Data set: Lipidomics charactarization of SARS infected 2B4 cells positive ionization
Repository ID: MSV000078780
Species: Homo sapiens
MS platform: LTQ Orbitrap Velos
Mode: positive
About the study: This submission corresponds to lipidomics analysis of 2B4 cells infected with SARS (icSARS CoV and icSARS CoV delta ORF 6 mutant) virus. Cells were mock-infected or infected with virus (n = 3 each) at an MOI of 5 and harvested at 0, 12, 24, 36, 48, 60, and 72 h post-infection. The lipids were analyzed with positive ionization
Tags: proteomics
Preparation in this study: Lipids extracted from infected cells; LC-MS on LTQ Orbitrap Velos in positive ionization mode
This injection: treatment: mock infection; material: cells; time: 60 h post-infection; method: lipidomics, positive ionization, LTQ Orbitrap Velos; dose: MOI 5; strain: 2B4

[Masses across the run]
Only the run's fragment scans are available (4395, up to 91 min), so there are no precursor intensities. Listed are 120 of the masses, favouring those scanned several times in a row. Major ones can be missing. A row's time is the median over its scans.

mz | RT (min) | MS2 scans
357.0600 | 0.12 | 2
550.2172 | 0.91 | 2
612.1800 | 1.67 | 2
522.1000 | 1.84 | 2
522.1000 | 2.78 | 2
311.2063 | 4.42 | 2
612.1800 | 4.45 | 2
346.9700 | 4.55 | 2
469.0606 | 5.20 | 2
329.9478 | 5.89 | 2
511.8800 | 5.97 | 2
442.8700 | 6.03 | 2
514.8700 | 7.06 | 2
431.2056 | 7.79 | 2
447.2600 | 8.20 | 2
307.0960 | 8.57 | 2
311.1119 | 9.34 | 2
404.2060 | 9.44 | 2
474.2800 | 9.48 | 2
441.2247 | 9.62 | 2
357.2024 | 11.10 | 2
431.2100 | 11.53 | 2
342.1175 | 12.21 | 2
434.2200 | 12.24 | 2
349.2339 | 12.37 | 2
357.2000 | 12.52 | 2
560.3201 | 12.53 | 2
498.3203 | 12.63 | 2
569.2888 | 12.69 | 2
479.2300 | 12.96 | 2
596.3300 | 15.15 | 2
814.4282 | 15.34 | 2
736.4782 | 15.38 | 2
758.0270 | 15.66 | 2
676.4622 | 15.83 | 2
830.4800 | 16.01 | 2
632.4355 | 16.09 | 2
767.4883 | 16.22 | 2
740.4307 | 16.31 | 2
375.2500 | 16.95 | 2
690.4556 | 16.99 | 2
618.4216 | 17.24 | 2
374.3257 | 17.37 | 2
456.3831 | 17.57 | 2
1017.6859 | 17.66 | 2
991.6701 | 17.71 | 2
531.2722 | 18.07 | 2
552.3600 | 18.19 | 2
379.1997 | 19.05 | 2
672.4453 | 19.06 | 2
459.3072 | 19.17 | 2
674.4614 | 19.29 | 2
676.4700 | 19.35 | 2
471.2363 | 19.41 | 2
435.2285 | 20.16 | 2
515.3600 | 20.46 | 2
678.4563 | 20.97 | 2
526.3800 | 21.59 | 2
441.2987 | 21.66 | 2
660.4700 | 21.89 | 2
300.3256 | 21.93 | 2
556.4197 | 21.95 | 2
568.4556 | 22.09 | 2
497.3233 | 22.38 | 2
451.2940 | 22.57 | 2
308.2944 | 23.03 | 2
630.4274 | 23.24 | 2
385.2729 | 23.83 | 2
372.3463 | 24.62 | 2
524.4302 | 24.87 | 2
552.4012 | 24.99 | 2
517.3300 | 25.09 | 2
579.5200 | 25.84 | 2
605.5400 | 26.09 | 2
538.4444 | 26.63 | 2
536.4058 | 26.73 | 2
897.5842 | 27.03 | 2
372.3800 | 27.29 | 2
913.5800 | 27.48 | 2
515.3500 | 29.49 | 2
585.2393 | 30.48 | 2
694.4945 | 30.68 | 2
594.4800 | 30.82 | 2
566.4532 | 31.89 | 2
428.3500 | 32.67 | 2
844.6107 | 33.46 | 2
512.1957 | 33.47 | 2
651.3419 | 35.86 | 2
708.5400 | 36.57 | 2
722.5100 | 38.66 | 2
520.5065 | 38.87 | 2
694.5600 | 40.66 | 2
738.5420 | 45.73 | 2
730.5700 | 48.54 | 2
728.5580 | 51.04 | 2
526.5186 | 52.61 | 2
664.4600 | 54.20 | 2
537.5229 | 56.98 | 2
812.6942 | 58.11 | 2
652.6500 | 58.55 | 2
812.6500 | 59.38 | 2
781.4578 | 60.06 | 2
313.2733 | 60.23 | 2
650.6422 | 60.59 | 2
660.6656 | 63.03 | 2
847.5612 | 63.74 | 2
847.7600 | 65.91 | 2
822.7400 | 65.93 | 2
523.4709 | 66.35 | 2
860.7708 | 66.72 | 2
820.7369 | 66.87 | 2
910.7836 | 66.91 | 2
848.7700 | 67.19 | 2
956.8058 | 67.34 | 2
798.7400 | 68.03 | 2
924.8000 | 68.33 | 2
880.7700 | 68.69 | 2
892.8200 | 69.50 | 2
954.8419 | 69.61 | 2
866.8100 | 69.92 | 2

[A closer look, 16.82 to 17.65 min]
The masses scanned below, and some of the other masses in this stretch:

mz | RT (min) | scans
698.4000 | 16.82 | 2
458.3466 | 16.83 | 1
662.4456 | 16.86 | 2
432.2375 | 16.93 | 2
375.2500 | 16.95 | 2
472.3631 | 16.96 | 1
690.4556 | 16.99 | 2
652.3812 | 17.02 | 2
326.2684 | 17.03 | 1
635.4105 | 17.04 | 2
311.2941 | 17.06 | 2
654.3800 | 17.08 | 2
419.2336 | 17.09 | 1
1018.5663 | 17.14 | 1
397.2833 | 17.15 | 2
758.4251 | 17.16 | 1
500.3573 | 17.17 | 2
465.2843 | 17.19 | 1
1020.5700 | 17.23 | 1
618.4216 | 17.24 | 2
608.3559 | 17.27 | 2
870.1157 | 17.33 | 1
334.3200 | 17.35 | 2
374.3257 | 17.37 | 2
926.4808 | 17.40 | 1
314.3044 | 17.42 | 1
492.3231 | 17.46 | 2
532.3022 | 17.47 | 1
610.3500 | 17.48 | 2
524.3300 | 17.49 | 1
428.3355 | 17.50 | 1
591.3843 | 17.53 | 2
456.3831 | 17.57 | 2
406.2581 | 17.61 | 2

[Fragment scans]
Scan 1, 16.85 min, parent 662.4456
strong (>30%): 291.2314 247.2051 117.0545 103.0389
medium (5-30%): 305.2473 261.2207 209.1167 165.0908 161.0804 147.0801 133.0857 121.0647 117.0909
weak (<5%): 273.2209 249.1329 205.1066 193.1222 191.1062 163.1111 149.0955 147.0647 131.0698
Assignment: Tentatively CCCCCCCCCc1ccc(OCCOCCOCCOCCOCCOCCOCCOCCOCC(=O)OC)cc1 or a related isomer (C34H60O11, [M+NH4]+).
Possible structures for C34H60O11 [M+NH4]+ (probability):
- CCCCCCCCCc1ccc(OCCOCCOCCOCCOCCOCCOCCOCCOCC(=O)OC)cc1: 41%
- CCCCCCCCCc1ccc(OCCOCCOCCOCCOCCOCCOCCOCCOCCC(=O)O)cc1: 17%
- not listed: 42%
Peak assignments:
- 103.0389: C4H7O3+
- 117.0545: C5H9O3+
- 117.0909: C6H13O2+
- 121.0647: C8H9O+
- 133.0857: C6H13O3+
- 147.0801: C10H11O+
- 149.0955: C10H13O+
- 161.0804: C7H13O4+
- 165.0908: C10H13O2+
- 209.1167: C12H17O3+
- 247.2051: C17H27O+
- 249.1329: C11H21O6+
- 261.2207: C18H29O+
- 291.2314: C19H31O2+
- 305.2473: C20H33O2+

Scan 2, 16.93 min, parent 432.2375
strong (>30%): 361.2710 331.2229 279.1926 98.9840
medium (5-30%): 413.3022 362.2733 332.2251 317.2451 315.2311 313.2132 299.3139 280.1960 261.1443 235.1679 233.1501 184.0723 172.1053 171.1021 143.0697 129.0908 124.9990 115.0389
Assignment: Best ion formula, uncertain: C24H34NO6+. This scan alone may not settle the call.

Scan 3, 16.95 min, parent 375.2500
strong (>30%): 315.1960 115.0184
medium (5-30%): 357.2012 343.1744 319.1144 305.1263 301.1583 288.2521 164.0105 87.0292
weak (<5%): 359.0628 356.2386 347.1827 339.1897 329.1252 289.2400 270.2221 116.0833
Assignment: Best ion formula, uncertain: C21H36NaO4+. Another ion of the same compound would help confirm this.

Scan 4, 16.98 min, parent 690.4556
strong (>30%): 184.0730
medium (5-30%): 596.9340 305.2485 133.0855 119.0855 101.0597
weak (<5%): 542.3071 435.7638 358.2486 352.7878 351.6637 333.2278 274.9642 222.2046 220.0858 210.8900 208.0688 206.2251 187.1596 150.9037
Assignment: Small ions: 119.0855 C9H11+, 101.0597 C5H9O2+.

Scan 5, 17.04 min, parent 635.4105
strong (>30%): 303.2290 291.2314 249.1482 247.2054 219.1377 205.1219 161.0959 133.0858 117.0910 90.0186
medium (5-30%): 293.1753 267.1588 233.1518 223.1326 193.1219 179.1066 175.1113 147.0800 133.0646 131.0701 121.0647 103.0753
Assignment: Small ions: 133.0858 C6H13O3+, 121.0647 C8H9O+, 117.0910 C6H13O2+, 103.0753 C5H11O2+. Formula candidates: C31H59N2O11+, score 0.14.

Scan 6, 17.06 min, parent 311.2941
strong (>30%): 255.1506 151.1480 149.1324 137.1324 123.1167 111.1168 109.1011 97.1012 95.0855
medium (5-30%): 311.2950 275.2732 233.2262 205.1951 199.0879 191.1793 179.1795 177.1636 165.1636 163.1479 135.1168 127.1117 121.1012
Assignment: Likely formula C20H38O2 ([M+H]+, ion C20H39O2+).
Peak assignments:
- 95.0855: C7H11+
- 97.1012: C7H13+
- 109.1011: C8H13+
- 111.1168: C8H15+
- 121.1012: C9H13+
- 123.1167: C9H15+
- 127.1117: C8H15O+
- 135.1168: C10H15+
- 137.1324: C10H17+
- 149.1324: C11H17+
- 151.1480: C11H19+
- 163.1479: C12H19+
- 165.1636: C12H21+
- 179.1795: C13H23+
- 233.2262: C17H29+
- 275.2732: C20H35+ (loss of 2 H2O)
- 311.2950: C20H39O2+ precursor

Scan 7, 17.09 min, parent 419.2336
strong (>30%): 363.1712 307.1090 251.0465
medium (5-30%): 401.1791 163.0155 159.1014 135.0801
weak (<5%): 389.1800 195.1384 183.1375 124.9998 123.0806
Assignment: The ion is C24H36O4P+. Likely class: Organic phosphoric acids and derivatives. May be an in-source fragment.
Peak assignments:
- 135.0801: C9H11O+
- 163.0155: C5H8O4P+
- 251.0465: C12H12O4P+
- 307.1090: C16H20O4P+
- 363.1712: C20H28O4P+ (loss of C4H8)

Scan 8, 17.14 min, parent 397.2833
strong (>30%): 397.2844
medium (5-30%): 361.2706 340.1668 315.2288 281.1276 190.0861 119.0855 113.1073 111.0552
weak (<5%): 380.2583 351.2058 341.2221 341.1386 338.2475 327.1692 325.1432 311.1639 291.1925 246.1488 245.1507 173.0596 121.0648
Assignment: Mass differences fit NH3 to 380.2583, C4H8 to 341.2221. Small ions: 121.0648 C8H9O+, 119.0855 C9H11+, 113.1073 C6H13N2+, 111.0552 C5H7N2O+.

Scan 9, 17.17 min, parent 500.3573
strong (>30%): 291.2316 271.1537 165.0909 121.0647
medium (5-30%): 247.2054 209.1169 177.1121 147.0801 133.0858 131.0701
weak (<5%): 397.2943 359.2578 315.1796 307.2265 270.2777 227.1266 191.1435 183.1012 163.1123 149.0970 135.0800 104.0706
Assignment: Tentatively CCCCCCCCCc1ccc(OCCOCCOCCOCCOCCC(=O)OC)cc1 or a related isomer (C27H46O7, [M+NH4]+).
Possible structures for C27H46O7 [M+NH4]+ (probability):
- CCCCCCCCCc1ccc(OCCOCCOCCOCCOCCC(=O)OC)cc1: 41%
- CCCCCCCCCc1ccc(OCCOCCOCCOCCOCCCC(=O)O)cc1: 4%
- not listed: 55%
Peak assignments:
- 121.0647: C8H9O+
- 131.0701: C6H11O3+
- 147.0801: C10H11O+
- 165.0909: C10H13O2+
- 183.1012: C10H15O3+
- 191.1435: C13H19O+
- 209.1169: C12H17O3+
- 247.2054: C17H27O+
- 271.1537: C14H23O5+
- 291.2316: C19H31O2+
- 315.1796: C16H27O6+

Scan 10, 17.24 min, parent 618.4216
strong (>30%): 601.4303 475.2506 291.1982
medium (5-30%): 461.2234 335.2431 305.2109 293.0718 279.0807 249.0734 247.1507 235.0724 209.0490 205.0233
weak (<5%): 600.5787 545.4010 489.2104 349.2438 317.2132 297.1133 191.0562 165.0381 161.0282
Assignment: Best ion formula, uncertain: C32H60NO10+. This scan alone may not settle the call.

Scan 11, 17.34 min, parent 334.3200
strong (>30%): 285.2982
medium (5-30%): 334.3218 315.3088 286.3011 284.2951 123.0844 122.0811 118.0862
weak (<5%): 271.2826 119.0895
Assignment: Small ions: 122.0811 C4H12NO3+, 118.0862 C5H12NO2+.

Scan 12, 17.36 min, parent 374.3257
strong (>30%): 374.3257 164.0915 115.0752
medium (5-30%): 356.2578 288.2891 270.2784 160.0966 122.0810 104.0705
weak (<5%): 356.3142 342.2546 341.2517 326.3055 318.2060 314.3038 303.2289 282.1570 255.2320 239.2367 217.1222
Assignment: Best ion formula, uncertain: C21H44NO4+.
Peak assignments:
- 104.0705: C4H10NO2+
- 115.0752: C6H11O2+
- 122.0810: C4H12NO3+
- 160.0966: C7H14NO3+
- 164.0915: C6H14NO4+
- 270.2784: C17H36NO+
- 288.2891: C17H38NO2+ (loss of C4H6O2)
- 374.3257: C21H44NO4+ precursor

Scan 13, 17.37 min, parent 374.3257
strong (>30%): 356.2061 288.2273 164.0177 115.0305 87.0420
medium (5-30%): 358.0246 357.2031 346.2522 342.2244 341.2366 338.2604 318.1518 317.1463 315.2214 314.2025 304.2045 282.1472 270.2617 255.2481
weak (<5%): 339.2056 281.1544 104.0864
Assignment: Best ion formula, uncertain: C21H44NO4+. This scan alone may not settle the call. Some main peaks are unassigned, so the spectrum may be mixed.

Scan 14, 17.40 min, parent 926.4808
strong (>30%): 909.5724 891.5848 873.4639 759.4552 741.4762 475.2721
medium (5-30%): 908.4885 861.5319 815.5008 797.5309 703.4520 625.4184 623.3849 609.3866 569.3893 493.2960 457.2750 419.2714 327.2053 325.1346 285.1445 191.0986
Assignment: The ion is C57H68NO10+. This scan alone may not settle the call.

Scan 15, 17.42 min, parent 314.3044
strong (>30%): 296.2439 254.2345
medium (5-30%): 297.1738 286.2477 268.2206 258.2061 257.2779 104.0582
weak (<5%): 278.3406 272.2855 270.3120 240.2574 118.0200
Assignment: Best ion formula, uncertain: C19H40NO2+. Some main peaks are unassigned, so the spectrum may be mixed.

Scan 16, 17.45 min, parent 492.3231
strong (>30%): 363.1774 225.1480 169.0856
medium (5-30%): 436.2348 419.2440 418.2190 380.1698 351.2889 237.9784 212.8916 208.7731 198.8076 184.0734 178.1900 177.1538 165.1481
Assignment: Best ion formula, uncertain: C28H47NO4P+. This scan alone may not settle the call.

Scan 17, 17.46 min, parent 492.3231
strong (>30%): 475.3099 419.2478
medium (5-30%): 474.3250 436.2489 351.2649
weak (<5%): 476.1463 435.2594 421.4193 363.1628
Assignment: Best ion formula, uncertain: C28H47NO4P+. This scan alone may not settle the call. Some main peaks are unassigned, so the spectrum may be mixed.

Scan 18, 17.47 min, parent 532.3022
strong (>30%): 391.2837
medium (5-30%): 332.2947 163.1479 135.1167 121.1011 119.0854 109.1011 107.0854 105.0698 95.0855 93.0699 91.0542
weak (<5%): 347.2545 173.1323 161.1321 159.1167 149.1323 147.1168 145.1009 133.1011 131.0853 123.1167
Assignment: The ion is C26H47NO8P+.
Peak assignments:
- 91.0542: C7H7+
- 93.0699: C7H9+
- 95.0855: C7H11+
- 105.0698: C8H9+
- 107.0854: C8H11+
- 109.1011: C8H13+
- 119.0854: C9H11+
- 121.1011: C9H13+
- 131.0853: C10H11+
- 133.1011: C10H13+
- 135.1167: C10H15+
- 163.1479: C12H19+
- 332.2947: C22H38NO+
- 391.2837: C24H39O4+

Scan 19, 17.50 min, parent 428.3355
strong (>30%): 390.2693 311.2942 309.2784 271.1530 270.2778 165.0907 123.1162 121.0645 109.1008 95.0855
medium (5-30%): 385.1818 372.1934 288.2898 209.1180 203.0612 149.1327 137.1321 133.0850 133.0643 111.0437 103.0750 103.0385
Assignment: Best ion formula, uncertain: C24H46NO5+. This scan alone may not settle the call.
Peak assignments:
- 95.0855: C7H11+
- 103.0385: C4H7O3+
- 103.0750: C5H11O2+
- 109.1008: C8H13+
- 111.0437: C6H7O2+
- 121.0645: C8H9O+
- 123.1162: C9H15+
- 133.0643: C9H9O+
- 137.1321: C10H17+
- 149.1327: C11H17+
- 165.0907: C10H13O2+
- 209.1180: C12H17O3+
- 270.2778: C17H36NO+
- 271.1530: C14H23O5+
- 288.2898: C17H38NO2+
- 309.2784: C20H37O2+
- 311.2942: C20H39O2+

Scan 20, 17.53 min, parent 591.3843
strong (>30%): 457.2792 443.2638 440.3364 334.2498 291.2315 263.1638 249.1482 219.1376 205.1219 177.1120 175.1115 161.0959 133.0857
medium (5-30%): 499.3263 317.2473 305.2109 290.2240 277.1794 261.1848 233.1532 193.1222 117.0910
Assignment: Small ions: 117.0910 C6H13O2+. Formula candidates: C29H55N2O10+, score 0.25; C32H56NaO8+, score 0.10.

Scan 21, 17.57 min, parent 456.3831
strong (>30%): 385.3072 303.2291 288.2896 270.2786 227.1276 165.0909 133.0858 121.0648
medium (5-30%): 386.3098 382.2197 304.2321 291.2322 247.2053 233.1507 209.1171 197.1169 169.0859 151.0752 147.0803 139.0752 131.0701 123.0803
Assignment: Small ions: 133.0858 C6H13O3+, 123.0803 C8H11O+, 121.0648 C8H9O+.

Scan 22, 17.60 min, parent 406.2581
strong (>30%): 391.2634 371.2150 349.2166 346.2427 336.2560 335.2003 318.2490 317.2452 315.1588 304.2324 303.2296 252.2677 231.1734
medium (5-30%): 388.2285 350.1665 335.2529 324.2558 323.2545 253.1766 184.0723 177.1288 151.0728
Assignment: Best ion formula, uncertain: C23H36NO5+.

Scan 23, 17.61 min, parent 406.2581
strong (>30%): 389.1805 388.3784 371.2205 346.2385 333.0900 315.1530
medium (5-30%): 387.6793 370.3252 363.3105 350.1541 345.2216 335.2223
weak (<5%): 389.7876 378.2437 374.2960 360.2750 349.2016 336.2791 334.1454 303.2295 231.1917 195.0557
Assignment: Best ion formula, uncertain: C23H36NO5+. Some main peaks are unassigned, so the spectrum may be mixed.

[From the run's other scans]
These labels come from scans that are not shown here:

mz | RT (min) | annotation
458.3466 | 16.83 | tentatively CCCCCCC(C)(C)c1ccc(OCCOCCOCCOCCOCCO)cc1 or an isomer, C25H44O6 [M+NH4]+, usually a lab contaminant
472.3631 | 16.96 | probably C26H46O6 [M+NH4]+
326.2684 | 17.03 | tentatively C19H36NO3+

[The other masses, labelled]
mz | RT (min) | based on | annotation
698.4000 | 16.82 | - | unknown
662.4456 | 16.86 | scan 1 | tentatively CCCCCCCCCc1ccc(OCCOCCOCCOCCOCCOCCOCCOCCOCC(=O)OC)cc1 or an isomer, C34H60O11 [M+NH4]+, usually a lab contaminant
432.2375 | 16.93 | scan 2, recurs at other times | tentatively C24H34NO6+ (perhaps background, or a peak's tail)
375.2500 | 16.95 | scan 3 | tentatively C21H36NaO4+
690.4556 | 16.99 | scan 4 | unknown
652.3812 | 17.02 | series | probably a PEG-type polymer or detergent, in a series with steps of C2H4O
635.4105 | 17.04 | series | probably a PEG-type polymer or detergent, in a series with steps of C2H4O
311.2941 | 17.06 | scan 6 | probably C20H38O2 [M+H]+
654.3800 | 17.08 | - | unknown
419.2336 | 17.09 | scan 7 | C24H36O4P+
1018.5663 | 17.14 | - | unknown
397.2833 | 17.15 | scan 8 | unknown
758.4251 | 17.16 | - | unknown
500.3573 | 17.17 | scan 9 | tentatively CCCCCCCCCc1ccc(OCCOCCOCCOCCOCCC(=O)OC)cc1 or an isomer, C27H46O7 [M+NH4]+, usually a lab contaminant
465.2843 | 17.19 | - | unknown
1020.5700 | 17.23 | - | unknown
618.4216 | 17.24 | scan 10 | tentatively C32H60NO10+, in a PEG-type series, so probably a contaminant
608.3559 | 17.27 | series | probably a PEG-type polymer or detergent, in a series with steps of C2H4O
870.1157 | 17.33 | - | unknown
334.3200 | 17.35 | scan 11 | unknown
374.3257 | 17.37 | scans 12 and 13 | tentatively C21H44NO4+
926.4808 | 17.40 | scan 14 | probably C57H68NO10+
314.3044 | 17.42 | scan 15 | tentatively C19H40NO2+ (the spectrum may be mixed)
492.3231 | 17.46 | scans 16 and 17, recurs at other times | tentatively C28H47NO4P+ (perhaps background, or a peak's tail)
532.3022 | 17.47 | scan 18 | C26H47NO8P+
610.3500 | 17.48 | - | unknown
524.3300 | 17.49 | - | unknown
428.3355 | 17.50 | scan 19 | tentatively C24H46NO5+
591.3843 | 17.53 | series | probably a PEG-type polymer or detergent, in a series with steps of C2H4O
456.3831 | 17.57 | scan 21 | unknown
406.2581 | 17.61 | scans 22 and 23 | tentatively C23H36NO5+